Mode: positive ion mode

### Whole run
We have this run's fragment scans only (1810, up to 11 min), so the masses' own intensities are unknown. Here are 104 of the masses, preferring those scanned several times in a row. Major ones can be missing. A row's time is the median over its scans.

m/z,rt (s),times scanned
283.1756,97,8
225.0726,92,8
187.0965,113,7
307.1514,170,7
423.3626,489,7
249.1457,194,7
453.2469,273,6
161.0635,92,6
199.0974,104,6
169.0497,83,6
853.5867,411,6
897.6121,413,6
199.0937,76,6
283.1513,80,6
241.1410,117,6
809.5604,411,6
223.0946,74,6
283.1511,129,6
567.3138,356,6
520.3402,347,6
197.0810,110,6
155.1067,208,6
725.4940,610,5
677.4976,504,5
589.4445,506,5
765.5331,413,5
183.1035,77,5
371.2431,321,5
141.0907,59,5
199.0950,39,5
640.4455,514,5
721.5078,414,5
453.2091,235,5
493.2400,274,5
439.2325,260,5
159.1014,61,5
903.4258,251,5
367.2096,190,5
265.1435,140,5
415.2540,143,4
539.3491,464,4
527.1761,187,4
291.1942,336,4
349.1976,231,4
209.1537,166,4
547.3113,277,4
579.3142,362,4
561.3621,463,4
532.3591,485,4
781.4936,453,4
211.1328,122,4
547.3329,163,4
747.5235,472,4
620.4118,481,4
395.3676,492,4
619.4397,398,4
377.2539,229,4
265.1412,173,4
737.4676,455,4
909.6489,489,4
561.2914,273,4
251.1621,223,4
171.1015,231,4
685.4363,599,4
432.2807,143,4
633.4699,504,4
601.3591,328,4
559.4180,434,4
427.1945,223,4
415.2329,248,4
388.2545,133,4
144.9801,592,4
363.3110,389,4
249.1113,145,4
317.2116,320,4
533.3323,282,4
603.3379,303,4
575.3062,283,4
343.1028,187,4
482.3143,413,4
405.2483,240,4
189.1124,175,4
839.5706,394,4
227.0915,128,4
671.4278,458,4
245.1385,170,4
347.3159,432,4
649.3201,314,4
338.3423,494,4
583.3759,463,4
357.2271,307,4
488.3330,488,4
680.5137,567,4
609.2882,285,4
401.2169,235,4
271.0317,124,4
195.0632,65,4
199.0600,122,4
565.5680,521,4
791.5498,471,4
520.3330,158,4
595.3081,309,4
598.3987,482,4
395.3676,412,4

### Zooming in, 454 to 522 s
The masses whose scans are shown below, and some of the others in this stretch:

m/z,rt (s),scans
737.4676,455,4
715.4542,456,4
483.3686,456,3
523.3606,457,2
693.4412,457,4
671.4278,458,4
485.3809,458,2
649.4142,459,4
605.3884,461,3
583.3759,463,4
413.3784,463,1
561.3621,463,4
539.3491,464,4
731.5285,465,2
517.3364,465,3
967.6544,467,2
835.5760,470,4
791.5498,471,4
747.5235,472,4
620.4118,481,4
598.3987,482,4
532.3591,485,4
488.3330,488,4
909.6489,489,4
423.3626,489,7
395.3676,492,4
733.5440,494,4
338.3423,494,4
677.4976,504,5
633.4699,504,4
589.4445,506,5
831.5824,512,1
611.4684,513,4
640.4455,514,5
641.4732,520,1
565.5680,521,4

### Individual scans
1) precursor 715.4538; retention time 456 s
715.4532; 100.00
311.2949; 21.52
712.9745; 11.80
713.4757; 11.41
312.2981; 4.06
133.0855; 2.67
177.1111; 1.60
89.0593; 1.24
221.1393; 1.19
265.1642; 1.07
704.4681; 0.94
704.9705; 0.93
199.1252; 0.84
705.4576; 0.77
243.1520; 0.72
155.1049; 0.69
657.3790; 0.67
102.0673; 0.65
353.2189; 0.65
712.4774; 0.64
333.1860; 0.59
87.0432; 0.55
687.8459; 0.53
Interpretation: Small ions: 133.0855 C6H13O3+, 89.0593 C4H9O2+. No formula scored well. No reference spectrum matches.

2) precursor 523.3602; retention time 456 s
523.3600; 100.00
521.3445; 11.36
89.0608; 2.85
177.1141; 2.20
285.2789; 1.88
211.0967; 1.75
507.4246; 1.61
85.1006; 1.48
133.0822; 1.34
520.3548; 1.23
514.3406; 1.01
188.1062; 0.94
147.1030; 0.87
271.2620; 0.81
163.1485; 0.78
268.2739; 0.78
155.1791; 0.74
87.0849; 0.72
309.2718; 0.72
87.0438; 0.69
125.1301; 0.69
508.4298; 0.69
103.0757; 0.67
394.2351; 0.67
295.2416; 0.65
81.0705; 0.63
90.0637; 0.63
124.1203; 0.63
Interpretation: Tentative composition C28H52NaO7+. A better scan would help confirm this.

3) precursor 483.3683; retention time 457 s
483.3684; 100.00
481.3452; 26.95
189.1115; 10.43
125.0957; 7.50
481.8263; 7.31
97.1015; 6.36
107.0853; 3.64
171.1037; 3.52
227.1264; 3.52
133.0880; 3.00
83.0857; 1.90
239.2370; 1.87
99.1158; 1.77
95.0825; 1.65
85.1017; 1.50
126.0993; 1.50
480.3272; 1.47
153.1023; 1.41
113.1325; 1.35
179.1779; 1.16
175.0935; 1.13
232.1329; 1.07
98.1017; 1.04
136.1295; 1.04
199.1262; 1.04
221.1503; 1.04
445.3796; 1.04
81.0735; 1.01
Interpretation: Tentative composition C28H51O6+. A better scan would help confirm this.

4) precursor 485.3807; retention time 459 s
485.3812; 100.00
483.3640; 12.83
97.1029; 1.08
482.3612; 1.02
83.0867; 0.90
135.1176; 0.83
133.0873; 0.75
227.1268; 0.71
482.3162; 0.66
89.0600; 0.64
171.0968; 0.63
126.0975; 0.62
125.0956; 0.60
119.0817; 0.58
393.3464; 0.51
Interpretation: Tentative composition C26H54NaO6+. A better scan would help confirm this.

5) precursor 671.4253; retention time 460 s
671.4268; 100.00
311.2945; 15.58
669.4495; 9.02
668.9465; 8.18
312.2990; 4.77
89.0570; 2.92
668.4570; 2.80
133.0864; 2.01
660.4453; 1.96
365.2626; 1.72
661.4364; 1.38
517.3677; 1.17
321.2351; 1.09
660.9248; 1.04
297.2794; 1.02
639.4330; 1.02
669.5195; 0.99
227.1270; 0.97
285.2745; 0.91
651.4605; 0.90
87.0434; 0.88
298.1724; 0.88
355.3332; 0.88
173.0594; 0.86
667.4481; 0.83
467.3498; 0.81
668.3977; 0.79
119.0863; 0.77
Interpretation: Small ions: 133.0864 C6H13O3+, 87.0434 C4H7O2+. No formula scored well. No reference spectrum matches.

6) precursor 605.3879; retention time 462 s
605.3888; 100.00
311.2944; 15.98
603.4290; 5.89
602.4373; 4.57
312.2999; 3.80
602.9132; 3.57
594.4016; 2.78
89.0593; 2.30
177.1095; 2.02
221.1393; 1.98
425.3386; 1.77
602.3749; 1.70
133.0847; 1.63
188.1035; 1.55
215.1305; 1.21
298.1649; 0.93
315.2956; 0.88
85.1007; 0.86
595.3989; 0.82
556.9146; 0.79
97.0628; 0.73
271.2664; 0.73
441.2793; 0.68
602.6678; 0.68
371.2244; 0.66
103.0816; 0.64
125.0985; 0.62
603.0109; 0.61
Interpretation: Small ions: 89.0593 C4H9O2+, 85.1007 C6H13+. No formula scored well. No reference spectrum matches.

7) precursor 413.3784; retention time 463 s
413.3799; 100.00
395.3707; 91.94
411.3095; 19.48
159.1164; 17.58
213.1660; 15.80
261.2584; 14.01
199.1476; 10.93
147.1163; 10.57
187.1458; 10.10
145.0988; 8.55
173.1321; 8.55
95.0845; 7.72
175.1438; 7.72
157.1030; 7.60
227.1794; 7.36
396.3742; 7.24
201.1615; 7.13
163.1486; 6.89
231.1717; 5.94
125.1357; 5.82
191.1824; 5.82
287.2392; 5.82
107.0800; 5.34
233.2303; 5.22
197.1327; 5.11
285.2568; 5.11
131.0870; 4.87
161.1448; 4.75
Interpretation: Small ions: 173.1321 C13H17+, 163.1486 C12H19+, 159.1164 C12H15+, 147.1163 C11H15+. No formula scored well. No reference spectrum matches.

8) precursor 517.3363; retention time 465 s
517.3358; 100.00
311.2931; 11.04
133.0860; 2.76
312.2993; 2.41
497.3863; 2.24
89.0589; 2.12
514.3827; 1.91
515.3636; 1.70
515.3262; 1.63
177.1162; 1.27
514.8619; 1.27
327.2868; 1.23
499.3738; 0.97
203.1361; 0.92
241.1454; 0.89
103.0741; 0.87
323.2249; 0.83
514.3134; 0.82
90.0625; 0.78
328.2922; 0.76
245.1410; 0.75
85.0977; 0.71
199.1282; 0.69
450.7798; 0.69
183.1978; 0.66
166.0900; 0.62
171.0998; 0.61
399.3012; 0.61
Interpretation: Tentative composition C27H49O9+. A better scan would help confirm this.
Fragment ions:
  m/z 517.3358 precursor
  m/z 311.2931 C20H39O2+
  m/z 133.0860 C6H13O3+
  m/z 89.0589 C4H9O2+

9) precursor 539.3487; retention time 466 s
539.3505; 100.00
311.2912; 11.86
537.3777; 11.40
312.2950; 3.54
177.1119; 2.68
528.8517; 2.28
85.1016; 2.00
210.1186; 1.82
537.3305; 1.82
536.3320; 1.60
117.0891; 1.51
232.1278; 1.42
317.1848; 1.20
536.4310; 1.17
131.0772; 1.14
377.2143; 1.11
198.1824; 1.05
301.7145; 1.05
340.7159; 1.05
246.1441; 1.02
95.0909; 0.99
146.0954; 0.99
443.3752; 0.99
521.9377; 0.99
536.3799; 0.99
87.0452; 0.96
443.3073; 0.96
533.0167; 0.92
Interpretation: Small ions: 85.1016 C6H13+. No formula scored well. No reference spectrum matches.

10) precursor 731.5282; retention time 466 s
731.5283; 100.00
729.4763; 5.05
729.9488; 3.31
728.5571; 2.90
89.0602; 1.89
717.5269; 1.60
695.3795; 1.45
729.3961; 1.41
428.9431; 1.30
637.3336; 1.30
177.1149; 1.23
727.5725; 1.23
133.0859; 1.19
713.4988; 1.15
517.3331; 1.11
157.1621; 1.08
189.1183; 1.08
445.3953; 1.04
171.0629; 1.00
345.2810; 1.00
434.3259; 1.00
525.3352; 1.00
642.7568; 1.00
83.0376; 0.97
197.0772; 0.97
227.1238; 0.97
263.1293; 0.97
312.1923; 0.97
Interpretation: Small ions: 133.0859 C6H13O3+, 89.0602 C4H9O2+. Possible markers: 133.0859 (polyethylene glycol unit), 89.0602 (polyethylene glycol unit). No formula scored well. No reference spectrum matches.

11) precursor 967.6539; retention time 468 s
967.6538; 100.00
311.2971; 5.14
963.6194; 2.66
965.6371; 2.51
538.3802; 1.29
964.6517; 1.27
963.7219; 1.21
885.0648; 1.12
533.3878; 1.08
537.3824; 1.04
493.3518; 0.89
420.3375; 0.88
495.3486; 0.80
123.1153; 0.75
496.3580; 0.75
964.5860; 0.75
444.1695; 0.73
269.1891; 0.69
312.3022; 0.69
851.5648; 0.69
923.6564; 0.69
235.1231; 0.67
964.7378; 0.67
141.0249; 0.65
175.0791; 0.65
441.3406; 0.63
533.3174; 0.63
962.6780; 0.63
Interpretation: Tentative composition C48H96NaO17+. This ion alone may not settle the call.

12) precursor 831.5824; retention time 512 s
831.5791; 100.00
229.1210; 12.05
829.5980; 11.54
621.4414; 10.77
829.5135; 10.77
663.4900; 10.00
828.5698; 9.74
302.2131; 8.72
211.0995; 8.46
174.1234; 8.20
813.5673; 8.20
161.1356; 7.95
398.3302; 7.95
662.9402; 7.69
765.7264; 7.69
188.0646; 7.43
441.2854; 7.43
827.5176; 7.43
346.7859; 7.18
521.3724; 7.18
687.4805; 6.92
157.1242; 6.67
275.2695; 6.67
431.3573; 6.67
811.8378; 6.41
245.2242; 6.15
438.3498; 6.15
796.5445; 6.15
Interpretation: Tentative composition C42H85N2NaO10P+. This ion alone may not settle the call.
Fragment ions:
  m/z 831.5791 precursor
  m/z 229.1210 C15H17O2+

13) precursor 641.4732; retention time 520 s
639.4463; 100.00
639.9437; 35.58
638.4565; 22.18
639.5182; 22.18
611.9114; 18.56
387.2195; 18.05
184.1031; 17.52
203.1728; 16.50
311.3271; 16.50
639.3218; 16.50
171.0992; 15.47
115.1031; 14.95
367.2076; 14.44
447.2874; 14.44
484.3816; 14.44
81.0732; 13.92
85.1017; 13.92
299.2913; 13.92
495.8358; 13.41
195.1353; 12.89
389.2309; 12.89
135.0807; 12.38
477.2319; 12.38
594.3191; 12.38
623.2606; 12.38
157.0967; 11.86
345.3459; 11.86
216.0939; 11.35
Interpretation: Small ions: 135.0807 C9H11O+, 85.1017 C6H13+. No formula scored well. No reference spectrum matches.

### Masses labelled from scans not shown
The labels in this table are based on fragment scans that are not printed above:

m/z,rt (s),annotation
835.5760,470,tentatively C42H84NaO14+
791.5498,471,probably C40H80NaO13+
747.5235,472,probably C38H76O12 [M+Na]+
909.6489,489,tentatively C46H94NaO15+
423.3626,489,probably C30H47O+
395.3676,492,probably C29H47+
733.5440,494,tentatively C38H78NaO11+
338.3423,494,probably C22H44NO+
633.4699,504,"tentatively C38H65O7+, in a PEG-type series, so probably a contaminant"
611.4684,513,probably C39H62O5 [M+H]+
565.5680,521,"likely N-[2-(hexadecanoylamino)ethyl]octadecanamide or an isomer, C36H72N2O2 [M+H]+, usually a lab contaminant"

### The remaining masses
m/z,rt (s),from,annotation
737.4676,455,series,"probably an ethoxylated polymer, one of a series 44.026 Da apart in neutral mass"
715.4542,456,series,"probably an ethoxylated polymer, one of a series 44.026 Da apart in neutral mass"
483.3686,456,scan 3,tentatively C28H51O6+
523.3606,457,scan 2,tentatively C28H52NaO7+
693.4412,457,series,"probably an ethoxylated polymer, one of a series 44.026 Da apart in neutral mass"
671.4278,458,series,"probably an ethoxylated polymer, one of a series 44.026 Da apart in neutral mass"
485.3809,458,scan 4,tentatively C26H54NaO6+
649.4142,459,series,"probably an ethoxylated polymer, one of a series 44.026 Da apart in neutral mass"
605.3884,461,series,"probably an ethoxylated polymer, one of a series 44.026 Da apart in neutral mass"
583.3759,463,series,"probably an ethoxylated polymer, one of a series 44.026 Da apart in neutral mass"
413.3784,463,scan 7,no label
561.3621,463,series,"probably an ethoxylated polymer, one of a series 44.026 Da apart in neutral mass"
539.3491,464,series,"probably an ethoxylated polymer, one of a series 44.026 Da apart in neutral mass"
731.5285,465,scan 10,no label
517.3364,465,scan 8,"tentatively C27H49O9+, in a PEG-type series, so probably a contaminant"
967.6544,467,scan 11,tentatively C48H96NaO17+
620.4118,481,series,"probably an ethoxylated polymer, one of a series 44.026 Da apart in neutral mass"
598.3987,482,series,"probably an ethoxylated polymer, one of a series 44.026 Da apart in neutral mass"
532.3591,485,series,"probably an ethoxylated polymer, one of a series 44.026 Da apart in neutral mass"
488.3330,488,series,"probably an ethoxylated polymer, one of a series 44.026 Da apart in neutral mass"
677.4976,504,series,"probably an ethoxylated polymer, one of a series 44.026 Da apart in neutral mass"
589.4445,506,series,"probably an ethoxylated polymer, one of a series 44.026 Da apart in neutral mass"
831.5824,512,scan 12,tentatively C42H85N2NaO10P+
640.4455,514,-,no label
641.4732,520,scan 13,no label